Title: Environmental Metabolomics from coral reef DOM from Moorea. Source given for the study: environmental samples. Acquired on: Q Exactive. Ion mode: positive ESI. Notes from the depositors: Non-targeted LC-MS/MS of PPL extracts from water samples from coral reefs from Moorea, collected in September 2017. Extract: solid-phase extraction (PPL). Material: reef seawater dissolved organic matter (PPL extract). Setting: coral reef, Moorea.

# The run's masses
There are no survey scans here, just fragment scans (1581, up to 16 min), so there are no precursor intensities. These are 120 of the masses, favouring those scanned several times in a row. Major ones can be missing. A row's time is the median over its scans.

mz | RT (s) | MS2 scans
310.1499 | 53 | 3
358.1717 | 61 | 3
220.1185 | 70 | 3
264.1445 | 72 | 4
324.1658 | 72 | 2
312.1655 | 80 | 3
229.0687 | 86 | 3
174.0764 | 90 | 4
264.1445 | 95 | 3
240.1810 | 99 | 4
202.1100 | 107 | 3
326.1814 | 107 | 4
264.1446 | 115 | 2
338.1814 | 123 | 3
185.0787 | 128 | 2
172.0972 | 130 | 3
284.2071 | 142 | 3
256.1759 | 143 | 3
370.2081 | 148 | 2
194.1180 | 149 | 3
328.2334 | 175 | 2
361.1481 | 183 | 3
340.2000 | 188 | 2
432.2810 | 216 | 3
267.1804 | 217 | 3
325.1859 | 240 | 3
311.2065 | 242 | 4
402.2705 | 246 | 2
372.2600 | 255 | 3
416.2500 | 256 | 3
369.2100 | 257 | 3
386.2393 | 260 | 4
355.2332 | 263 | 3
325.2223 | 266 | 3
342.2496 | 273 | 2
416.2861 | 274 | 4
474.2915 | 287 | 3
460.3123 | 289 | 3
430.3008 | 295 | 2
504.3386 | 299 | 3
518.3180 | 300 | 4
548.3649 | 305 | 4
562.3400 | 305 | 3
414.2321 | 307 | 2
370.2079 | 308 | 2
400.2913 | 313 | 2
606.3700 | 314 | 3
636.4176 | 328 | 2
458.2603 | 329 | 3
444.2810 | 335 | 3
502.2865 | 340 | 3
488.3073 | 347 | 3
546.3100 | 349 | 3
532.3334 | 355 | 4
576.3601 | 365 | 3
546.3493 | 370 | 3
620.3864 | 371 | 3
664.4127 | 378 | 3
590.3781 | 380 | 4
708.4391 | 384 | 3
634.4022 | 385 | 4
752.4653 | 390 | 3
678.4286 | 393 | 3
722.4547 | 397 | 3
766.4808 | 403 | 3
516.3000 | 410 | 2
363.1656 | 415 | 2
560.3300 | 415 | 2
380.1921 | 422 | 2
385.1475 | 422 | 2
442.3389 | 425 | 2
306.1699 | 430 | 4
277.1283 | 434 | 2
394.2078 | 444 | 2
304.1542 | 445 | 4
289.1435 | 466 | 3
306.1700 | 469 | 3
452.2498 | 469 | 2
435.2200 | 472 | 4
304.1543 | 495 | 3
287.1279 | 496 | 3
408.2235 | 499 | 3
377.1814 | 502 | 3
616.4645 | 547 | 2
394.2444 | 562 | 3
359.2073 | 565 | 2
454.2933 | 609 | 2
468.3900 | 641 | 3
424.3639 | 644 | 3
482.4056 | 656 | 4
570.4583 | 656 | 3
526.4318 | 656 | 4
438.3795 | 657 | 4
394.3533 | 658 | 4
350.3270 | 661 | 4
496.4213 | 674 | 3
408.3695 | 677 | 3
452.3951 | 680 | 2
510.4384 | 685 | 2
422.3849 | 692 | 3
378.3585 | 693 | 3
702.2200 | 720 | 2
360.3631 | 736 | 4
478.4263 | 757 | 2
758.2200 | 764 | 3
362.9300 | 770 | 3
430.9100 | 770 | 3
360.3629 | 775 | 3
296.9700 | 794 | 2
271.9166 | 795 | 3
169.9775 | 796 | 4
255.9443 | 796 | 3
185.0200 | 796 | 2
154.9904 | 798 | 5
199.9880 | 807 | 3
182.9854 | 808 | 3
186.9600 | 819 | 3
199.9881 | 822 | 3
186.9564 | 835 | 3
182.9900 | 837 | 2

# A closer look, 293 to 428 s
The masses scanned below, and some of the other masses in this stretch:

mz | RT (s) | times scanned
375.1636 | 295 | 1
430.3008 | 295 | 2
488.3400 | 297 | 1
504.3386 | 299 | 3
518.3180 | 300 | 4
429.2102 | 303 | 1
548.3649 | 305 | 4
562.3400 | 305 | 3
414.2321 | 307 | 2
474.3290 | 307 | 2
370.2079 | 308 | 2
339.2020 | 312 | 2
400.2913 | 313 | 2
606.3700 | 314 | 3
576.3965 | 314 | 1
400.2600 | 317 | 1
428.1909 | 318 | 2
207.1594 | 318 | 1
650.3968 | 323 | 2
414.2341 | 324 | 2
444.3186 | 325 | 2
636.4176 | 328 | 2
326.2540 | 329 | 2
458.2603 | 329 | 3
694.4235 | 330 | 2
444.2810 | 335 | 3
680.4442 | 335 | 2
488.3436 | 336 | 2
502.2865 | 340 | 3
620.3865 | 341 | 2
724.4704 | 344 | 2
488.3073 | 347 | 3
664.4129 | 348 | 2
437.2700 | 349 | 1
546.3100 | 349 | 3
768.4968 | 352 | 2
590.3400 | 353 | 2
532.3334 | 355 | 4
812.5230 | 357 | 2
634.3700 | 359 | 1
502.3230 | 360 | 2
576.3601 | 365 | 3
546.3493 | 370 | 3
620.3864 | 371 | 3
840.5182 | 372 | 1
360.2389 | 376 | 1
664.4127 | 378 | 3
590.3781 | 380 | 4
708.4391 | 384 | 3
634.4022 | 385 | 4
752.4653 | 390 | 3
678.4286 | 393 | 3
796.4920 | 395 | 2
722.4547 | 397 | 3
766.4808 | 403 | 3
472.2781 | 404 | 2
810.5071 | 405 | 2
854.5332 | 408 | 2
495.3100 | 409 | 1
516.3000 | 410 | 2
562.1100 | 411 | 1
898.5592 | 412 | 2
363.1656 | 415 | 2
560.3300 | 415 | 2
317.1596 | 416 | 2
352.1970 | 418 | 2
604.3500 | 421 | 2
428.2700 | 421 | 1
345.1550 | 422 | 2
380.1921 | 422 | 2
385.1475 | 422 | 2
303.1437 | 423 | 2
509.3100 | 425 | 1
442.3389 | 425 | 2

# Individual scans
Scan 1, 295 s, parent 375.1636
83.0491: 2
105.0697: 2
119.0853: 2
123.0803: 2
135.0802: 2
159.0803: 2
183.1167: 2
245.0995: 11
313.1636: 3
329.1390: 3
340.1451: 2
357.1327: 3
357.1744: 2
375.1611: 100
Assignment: Tentative composition C15H28NaO9+. This ion alone may not settle the call.
Peak assignments:
83.0491 = C5H7O+
105.0697 = C8H9+
119.0853 = C9H11+
123.0803 = C8H11O+
135.0802 = C9H11O+
159.0803 = C11H11O+
183.1167 = C14H15+
245.0995 = C9H18NaO6+
313.1636 = C14H26NaO6+
375.1611 = C15H28NaO9+ precursor

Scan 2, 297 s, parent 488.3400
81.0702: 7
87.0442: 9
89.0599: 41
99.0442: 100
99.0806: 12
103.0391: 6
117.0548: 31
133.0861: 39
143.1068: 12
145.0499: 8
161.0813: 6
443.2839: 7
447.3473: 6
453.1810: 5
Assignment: Small ions: 161.0813 C7H13O4+, 145.0499 C6H9O4+, 143.1068 C8H15O2+, 117.0548 C5H9O3+, 103.0391 C4H7O3+, 99.0806 C6H11O+, 99.0442 C5H7O2+, 89.0599 C4H9O2+, 87.0442 C4H7O2+, 81.0702 C6H9+. Possible markers: 89.0599 (polyethylene glycol unit). No formula scored well. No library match.

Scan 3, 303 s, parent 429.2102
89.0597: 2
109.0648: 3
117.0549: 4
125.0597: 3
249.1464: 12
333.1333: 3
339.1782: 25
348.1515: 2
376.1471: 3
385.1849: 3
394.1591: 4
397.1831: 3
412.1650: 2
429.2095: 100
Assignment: Losses from the precursor: CH4O to 397.1831, C6H12O6 to 249.1464. Small ions: 125.0597 C7H9O2+, 117.0549 C5H9O3+, 109.0648 C7H9O+, 89.0597 C4H9O2+. Candidate ion formulas, none certain: C19H34NaO9+ 0.25. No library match.

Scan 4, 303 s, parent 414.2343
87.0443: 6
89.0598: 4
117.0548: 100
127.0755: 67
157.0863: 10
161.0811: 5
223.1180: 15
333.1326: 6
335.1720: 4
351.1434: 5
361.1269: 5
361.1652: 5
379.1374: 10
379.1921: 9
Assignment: Tentative composition C17H36NO10+.
Peak assignments:
87.0443 = C4H7O2+
89.0598 = C4H9O2+
117.0548 = C5H9O3+
127.0755 = C7H11O2+
157.0863 = C8H13O3+
161.0811 = C7H13O4+
223.1180 = C9H19O6+

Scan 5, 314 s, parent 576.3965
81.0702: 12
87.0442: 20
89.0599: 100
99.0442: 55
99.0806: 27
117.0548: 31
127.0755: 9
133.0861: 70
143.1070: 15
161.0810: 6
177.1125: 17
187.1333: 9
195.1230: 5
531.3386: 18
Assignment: Ion C26H58NO12+, likely [M+NH4]+ of C26H54O12; structure open.
Peak assignments:
81.0702 = C6H9+
87.0442 = C4H7O2+
89.0599 = C4H9O2+
99.0442 = C5H7O2+
99.0806 = C6H11O+
117.0548 = C5H9O3+
127.0755 = C7H11O2+
143.1070 = C8H15O2+
161.0810 = C7H13O4+
177.1125 = C8H17O4+
187.1333 = C10H19O3+
195.1230 = C8H19O5+
531.3386 = C24H51O12+
Possible structures for C26H54O12 [M+NH4]+ (probability):
CCCCOCCOCCOCCOCCOCCOCCOCCOCCOCCOCCOCCO: 10%
other: 90%

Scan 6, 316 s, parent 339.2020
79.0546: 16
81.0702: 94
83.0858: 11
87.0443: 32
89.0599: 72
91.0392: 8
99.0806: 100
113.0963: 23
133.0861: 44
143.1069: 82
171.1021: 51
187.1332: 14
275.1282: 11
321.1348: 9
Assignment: Ion C15H31O8+, likely [M+H]+ of C15H30O8; structure open.
Peak assignments:
79.0546 = C6H7+
81.0702 = C6H9+
83.0858 = C6H11+
87.0443 = C4H7O2+
89.0599 = C4H9O2+
91.0392 = C3H7O3+
99.0806 = C6H11O+
113.0963 = C7H13O+
143.1069 = C8H15O2+
171.1021 = C9H15O3+
187.1332 = C10H19O3+

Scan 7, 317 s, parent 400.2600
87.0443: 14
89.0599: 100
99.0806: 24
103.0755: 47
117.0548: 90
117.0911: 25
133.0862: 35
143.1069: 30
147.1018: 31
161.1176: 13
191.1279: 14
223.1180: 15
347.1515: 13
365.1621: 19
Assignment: Tentative composition C23H34N3O3+.
Peak assignments:
87.0443 = C4H7O2+
99.0806 = C6H11O+
103.0755 = C5H11O2+
117.0548 = C5H9O3+
117.0911 = C6H13O2+
143.1069 = C8H15O2+
147.1018 = C7H15O3+
161.1176 = C8H17O3+

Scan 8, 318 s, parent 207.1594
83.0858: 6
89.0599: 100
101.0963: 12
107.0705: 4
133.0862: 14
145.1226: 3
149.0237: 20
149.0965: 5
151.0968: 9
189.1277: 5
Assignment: [M+H]+ of C10H22O4; a weak lead is Triethylene glycol monobutyl ether, CCCCOCCOCCOCCO or something close to it. Class: Organooxygen compounds.
Peak assignments:
83.0858 = C6H11+
89.0599 = C4H9O2+
101.0963 = C6H13O+
107.0705 = C4H11O3+
151.0968 = C6H15O4+

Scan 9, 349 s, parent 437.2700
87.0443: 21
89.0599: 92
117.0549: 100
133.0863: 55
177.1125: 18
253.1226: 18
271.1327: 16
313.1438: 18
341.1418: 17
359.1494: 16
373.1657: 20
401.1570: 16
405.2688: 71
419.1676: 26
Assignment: Small ions: 117.0549 C5H9O3+, 89.0599 C4H9O2+, 87.0443 C4H7O2+. Possible markers: 89.0599 (polyethylene glycol unit). No formula scored well. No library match.

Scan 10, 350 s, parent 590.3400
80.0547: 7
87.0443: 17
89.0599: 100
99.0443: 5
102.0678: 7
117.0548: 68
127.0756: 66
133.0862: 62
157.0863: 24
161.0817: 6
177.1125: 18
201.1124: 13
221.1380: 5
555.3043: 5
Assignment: Small ions: 157.0863 C8H13O3+, 127.0756 C7H11O2+, 117.0548 C5H9O3+, 99.0443 C5H7O2+, 89.0599 C4H9O2+, 87.0443 C4H7O2+. Possible markers: 89.0599 (polyethylene glycol unit). No formula scored well. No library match.

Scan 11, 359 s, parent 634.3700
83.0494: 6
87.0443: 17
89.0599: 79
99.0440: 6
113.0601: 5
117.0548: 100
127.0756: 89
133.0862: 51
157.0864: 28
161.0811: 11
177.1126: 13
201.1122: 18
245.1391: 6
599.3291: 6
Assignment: Small ions: 161.0811 C7H13O4+, 157.0864 C8H13O3+, 127.0756 C7H11O2+, 117.0548 C5H9O3+, 113.0601 C6H9O2+, 99.0440 C5H7O2+, 89.0599 C4H9O2+, 87.0443 C4H7O2+, 83.0494 C5H7O+. Possible markers: 89.0599 (polyethylene glycol unit). Candidate ion formulas, none certain: C33H52N3O9+ 0.45. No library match.

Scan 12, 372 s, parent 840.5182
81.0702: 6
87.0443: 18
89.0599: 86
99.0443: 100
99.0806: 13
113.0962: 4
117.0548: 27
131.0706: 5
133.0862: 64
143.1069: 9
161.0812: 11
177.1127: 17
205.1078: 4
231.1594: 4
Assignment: Small ions: 161.0812 C7H13O4+, 143.1069 C8H15O2+, 117.0548 C5H9O3+, 99.0806 C6H11O+, 99.0443 C5H7O2+, 89.0599 C4H9O2+, 87.0443 C4H7O2+, 81.0702 C6H9+. Possible markers: 89.0599 (polyethylene glycol unit). No formula scored well. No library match.

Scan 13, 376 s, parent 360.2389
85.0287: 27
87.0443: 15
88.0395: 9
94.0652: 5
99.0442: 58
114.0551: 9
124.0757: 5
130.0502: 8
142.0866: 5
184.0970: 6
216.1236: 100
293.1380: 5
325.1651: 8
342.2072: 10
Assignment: Tentative composition C18H34NO6+. A better scan would help confirm this.
Peak assignments:
85.0287 = C4H5O2+
87.0443 = C4H7O2+
88.0395 = C3H6NO2+
94.0652 = C6H8N+
99.0442 = C5H7O2+
114.0551 = C5H8NO2+
124.0757 = C7H10NO+
130.0502 = C5H8NO3+
142.0866 = C7H12NO2+
184.0970 = C9H14NO3+
216.1236 = C10H18NO4+

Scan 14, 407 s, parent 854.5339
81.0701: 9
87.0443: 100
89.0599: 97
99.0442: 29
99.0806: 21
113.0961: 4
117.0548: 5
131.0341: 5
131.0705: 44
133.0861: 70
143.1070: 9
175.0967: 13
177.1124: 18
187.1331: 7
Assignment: Ion C38H80NO19+, likely [M+NH4]+ of C38H76O19; structure open.
Peak assignments:
81.0701 = C6H9+
87.0443 = C4H7O2+
89.0599 = C4H9O2+
99.0442 = C5H7O2+
99.0806 = C6H11O+
113.0961 = C7H13O+
117.0548 = C5H9O3+
131.0341 = C5H7O4+
131.0705 = C6H11O3+
143.1070 = C8H15O2+
175.0967 = C8H15O4+
177.1124 = C8H17O4+
187.1331 = C10H19O3+

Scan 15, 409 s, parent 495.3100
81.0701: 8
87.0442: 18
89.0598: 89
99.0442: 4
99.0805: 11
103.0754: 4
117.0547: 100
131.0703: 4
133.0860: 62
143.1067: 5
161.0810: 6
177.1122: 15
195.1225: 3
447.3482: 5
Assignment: Small ions: 161.0810 C7H13O4+, 143.1067 C8H15O2+, 117.0547 C5H9O3+, 99.0805 C6H11O+, 89.0598 C4H9O2+, 87.0442 C4H7O2+, 81.0701 C6H9+. Possible markers: 89.0598 (polyethylene glycol unit). No formula scored well. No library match.

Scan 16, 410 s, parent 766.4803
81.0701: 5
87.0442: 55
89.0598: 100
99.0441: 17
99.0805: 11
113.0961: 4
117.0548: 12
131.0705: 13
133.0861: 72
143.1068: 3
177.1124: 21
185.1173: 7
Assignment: Ion C34H72NO17+, likely [M+NH4]+ of C34H68O17; structure open.
Peak assignments:
81.0701 = C6H9+
87.0442 = C4H7O2+
89.0598 = C4H9O2+
99.0441 = C5H7O2+
99.0805 = C6H11O+
117.0548 = C5H9O3+
131.0705 = C6H11O3+
177.1124 = C8H17O4+
185.1173 = C10H17O3+

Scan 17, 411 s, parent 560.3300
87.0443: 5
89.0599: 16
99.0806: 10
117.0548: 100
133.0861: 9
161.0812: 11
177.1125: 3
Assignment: Ion C24H50NO13+, likely [M+NH4]+ of C24H46O13; structure open. Class: Carboxylic acids and derivatives.
Peak assignments:
87.0443 = C4H7O2+
89.0599 = C4H9O2+
99.0806 = C6H11O+
117.0548 = C5H9O3+
161.0812 = C7H13O4+

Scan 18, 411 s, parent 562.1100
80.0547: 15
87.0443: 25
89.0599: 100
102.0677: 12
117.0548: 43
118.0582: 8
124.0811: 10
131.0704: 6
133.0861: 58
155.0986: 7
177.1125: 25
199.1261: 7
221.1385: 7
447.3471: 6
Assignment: Small ions: 131.0704 C6H11O3+, 117.0548 C5H9O3+, 89.0599 C4H9O2+, 87.0443 C4H7O2+. Possible markers: 89.0599 (polyethylene glycol unit). No formula scored well. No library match.

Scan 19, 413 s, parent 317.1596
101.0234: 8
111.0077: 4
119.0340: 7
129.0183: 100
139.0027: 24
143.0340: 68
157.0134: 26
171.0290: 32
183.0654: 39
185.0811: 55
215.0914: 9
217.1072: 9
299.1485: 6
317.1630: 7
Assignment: Ion formula C15H25O7+; adduct and structure open. Class: Carboxylic acids and derivatives.
Peak assignments:
101.0234 = C4H5O3+
119.0340 = C4H7O4+
129.0183 = C5H5O4+
143.0340 = C6H7O4+
157.0134 = C6H5O5+
171.0290 = C7H7O5+
183.0654 = C9H11O4+
185.0811 = C9H13O4+
215.0914 = C10H15O5+
217.1072 = C10H17O5+
299.1485 = C15H23O6+
317.1630 = C15H25O7+ precursor

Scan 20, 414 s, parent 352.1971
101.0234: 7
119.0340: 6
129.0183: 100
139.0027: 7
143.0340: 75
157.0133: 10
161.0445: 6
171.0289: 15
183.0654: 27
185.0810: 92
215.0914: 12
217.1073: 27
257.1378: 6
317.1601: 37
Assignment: Ion C15H30NO8+, likely [M+NH4]+ of C15H26O8; structure open. Class: Carboxylic acids and derivatives.
Peak assignments:
101.0234 = C4H5O3+
119.0340 = C4H7O4+
129.0183 = C5H5O4+
143.0340 = C6H7O4+
157.0133 = C6H5O5+
161.0445 = C6H9O5+
171.0289 = C7H7O5+
183.0654 = C9H11O4+
185.0810 = C9H13O4+
217.1073 = C10H17O5+
257.1378 = C13H21O5+
317.1601 = C15H25O7+

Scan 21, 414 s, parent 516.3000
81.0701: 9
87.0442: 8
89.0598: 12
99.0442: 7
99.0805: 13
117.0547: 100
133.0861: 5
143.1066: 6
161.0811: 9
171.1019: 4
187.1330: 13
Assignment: Tentative composition C26H46NO7S+.
Peak assignments:
81.0701 = C6H9+
87.0442 = C4H7O2+
99.0442 = C5H7O2+
99.0805 = C6H11O+
117.0547 = C5H9O3+
143.1066 = C8H15O2+
161.0811 = C7H13O4+
187.1330 = C10H19O3+

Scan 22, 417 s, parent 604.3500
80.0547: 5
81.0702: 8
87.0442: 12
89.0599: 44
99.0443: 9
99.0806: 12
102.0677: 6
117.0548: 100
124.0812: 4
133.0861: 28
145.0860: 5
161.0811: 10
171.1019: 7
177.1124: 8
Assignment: Small ions: 171.1019 C9H15O3+, 161.0811 C7H13O4+, 117.0548 C5H9O3+, 99.0806 C6H11O+, 99.0443 C5H7O2+, 89.0599 C4H9O2+, 87.0442 C4H7O2+, 81.0702 C6H9+. Possible markers: 89.0599 (polyethylene glycol unit). Candidate ion formulas, none certain: C33H50NO9+ 0.44. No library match.

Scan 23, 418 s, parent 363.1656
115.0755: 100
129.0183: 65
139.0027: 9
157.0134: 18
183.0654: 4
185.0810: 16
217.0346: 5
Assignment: Ion formula C16H27O9+; adduct and structure open. Class: Carboxylic acids and derivatives.
Peak assignments:
115.0755 = C6H11O2+
129.0183 = C5H5O4+
157.0134 = C6H5O5+
185.0810 = C9H13O4+
217.0346 = C8H9O7+

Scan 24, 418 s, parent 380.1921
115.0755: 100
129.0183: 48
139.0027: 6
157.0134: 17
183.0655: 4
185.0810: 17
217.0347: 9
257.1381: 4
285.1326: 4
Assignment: Ion C16H30NO9+, likely [M+NH4]+ of C16H26O9; structure open. Class: Carboxylic acids and derivatives.
Peak assignments:
115.0755 = C6H11O2+
129.0183 = C5H5O4+
157.0134 = C6H5O5+
183.0655 = C9H11O4+
185.0810 = C9H13O4+
285.1326 = C14H21O6+

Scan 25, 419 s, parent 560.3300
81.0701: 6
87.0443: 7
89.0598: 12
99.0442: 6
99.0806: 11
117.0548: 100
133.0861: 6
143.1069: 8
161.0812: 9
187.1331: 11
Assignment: Ion C24H50NO13+, likely [M+NH4]+ of C24H46O13; structure open. Class: Carboxylic acids and derivatives.
Peak assignments:
81.0701 = C6H9+
87.0443 = C4H7O2+
89.0598 = C4H9O2+
99.0442 = C5H7O2+
99.0806 = C6H11O+
117.0548 = C5H9O3+
143.1069 = C8H15O2+
161.0812 = C7H13O4+
187.1331 = C10H19O3+

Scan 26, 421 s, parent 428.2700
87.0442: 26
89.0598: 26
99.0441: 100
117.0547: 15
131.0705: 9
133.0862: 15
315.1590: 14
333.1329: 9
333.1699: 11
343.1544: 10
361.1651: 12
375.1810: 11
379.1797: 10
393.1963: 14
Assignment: Small ions: 131.0705 C6H11O3+, 117.0547 C5H9O3+, 99.0441 C5H7O2+, 89.0598 C4H9O2+, 87.0442 C4H7O2+. Possible markers: 89.0598 (polyethylene glycol unit). No formula scored well. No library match.

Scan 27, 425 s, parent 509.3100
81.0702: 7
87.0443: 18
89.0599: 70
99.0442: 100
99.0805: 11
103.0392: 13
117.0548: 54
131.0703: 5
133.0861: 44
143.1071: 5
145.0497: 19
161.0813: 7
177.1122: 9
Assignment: Small ions: 161.0813 C7H13O4+, 145.0497 C6H9O4+, 143.1071 C8H15O2+, 131.0703 C6H11O3+, 117.0548 C5H9O3+, 103.0392 C4H7O3+, 99.0805 C6H11O+, 99.0442 C5H7O2+, 89.0599 C4H9O2+, 87.0443 C4H7O2+, 81.0702 C6H9+. Possible markers: 89.0599 (polyethylene glycol unit). Candidate ion formulas, none certain: C28H45O8+ 0.26. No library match.

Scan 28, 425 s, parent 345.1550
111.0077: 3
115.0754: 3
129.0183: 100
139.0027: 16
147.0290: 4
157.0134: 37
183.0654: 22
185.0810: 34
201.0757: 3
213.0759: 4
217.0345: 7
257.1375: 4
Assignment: Appears at about the same time as scan 24, and the two masses fit one molecule, C16H26O9, as [M+NH4]+ there and [M+H-H2O]+ here. The ion is then C16H25O8+.
Peak assignments:
129.0183 = C5H5O4+
157.0134 = C6H5O5+
183.0654 = C9H11O4+
185.0810 = C9H13O4+
217.0345 = C8H9O7+

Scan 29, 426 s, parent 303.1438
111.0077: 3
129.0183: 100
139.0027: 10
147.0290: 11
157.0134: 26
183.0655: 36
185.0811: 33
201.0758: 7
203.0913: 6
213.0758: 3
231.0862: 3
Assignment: Ion formula C14H23O7+; adduct and structure open.
Peak assignments:
129.0183 = C5H5O4+
147.0290 = C5H7O5+
157.0134 = C6H5O5+
183.0655 = C9H11O4+
185.0811 = C9H13O4+
201.0758 = C9H13O5+
203.0913 = C9H15O5+

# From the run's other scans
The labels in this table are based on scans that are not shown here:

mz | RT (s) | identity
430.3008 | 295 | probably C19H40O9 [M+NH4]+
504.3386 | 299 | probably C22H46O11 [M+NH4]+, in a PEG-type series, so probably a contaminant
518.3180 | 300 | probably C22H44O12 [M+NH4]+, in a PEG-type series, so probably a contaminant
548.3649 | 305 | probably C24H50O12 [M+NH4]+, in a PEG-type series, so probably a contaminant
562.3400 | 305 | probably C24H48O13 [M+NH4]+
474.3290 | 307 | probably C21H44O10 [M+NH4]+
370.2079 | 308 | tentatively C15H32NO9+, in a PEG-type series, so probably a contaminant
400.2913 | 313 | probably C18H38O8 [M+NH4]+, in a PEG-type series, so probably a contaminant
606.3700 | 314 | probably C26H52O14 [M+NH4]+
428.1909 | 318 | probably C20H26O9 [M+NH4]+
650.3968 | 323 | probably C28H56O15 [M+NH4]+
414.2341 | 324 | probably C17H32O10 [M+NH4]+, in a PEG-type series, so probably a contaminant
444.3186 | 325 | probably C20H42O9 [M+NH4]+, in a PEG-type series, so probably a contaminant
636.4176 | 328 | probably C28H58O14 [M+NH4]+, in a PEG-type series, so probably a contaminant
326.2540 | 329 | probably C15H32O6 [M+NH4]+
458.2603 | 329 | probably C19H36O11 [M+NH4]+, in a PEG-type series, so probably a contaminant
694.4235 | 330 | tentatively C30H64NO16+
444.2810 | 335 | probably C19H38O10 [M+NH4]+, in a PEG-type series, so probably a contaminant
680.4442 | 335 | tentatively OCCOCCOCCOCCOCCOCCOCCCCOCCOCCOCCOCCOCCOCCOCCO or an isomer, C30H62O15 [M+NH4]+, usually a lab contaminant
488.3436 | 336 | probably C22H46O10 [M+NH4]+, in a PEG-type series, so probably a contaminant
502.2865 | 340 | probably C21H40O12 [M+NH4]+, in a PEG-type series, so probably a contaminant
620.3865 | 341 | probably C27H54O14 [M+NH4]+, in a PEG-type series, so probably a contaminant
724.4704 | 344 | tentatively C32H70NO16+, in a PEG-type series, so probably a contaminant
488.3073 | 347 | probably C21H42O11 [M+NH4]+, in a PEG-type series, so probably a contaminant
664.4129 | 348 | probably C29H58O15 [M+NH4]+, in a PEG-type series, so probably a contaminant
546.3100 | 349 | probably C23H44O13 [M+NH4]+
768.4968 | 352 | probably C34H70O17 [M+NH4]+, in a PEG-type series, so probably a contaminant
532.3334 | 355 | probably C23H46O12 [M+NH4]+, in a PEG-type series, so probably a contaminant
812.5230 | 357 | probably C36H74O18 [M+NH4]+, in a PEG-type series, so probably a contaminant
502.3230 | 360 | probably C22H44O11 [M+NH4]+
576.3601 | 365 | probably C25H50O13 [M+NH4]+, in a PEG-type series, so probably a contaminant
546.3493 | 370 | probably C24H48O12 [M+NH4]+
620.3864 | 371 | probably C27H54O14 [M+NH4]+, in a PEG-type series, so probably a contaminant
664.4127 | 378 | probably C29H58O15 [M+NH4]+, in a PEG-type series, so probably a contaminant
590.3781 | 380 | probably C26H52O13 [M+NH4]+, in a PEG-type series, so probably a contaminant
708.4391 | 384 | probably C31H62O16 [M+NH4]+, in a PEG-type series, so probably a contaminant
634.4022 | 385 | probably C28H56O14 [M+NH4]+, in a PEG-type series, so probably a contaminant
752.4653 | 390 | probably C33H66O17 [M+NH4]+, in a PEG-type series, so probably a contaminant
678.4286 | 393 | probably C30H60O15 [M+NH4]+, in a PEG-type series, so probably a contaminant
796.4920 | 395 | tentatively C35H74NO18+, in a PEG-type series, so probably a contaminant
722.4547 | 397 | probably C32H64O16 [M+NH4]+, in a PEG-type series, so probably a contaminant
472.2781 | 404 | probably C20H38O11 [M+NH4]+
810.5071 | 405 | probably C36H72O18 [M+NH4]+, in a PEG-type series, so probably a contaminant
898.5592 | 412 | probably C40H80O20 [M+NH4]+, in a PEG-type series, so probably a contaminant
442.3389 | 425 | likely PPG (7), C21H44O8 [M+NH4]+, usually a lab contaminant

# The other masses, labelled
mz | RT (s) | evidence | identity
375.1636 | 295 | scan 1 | tentatively C15H28NaO9+
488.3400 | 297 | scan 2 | unlabelled
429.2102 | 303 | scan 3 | unlabelled
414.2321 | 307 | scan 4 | tentatively C17H36NO10+
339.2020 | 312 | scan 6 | probably C15H30O8 [M+H]+, in a PEG-type series, so probably a contaminant
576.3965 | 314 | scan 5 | probably C26H54O12 [M+NH4]+, in a PEG-type series, so probably a contaminant
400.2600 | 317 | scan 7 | tentatively C23H34N3O3+
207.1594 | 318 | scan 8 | tentatively Triethylene glycol monobutyl ether or an isomer, C10H22O4 [M+H]+, usually a lab contaminant
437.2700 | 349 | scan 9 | unlabelled
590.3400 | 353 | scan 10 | unlabelled
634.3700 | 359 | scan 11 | unlabelled
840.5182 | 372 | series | likely a PEG-type polymer or detergent, in a series with steps of C2H4O
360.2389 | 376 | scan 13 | tentatively C18H34NO6+
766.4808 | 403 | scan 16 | probably C34H68O17 [M+NH4]+, in a PEG-type series, so probably a contaminant
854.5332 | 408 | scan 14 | probably C38H76O19 [M+NH4]+, in a PEG-type series, so probably a contaminant
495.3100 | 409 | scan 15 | unlabelled
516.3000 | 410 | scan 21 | tentatively C26H46NO7S+
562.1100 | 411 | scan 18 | unlabelled
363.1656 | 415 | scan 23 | C16H27O9+
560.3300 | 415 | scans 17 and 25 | probably C24H46O13 [M+NH4]+
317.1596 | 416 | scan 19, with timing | probably [M+H-H2O]+ of the molecule that gives 352.1970 (C15H26O8)
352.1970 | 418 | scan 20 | probably C15H26O8 [M+NH4]+
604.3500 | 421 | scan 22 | unlabelled
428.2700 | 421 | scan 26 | unlabelled
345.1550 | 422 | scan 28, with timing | probably [M+H-H2O]+ of the molecule that gives 380.1921 (C16H26O9)
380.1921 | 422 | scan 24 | probably C16H26O9 [M+NH4]+
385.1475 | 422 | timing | probably [M+Na]+ of the molecule that gives 380.1921 (C16H26O9)
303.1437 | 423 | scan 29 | C14H23O7+
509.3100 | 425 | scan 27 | unlabelled

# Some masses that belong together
- At 418 s, 2 masses probably come from one molecule, C15H26O8: 352.1970 [M+NH4]+ and 317.1596 [M+H-H2O]+.
- At 422 s, 3 masses probably come from one molecule, C16H26O9: 380.1921 [M+NH4]+, 385.1475 [M+Na]+ and 345.1550 [M+H-H2O]+.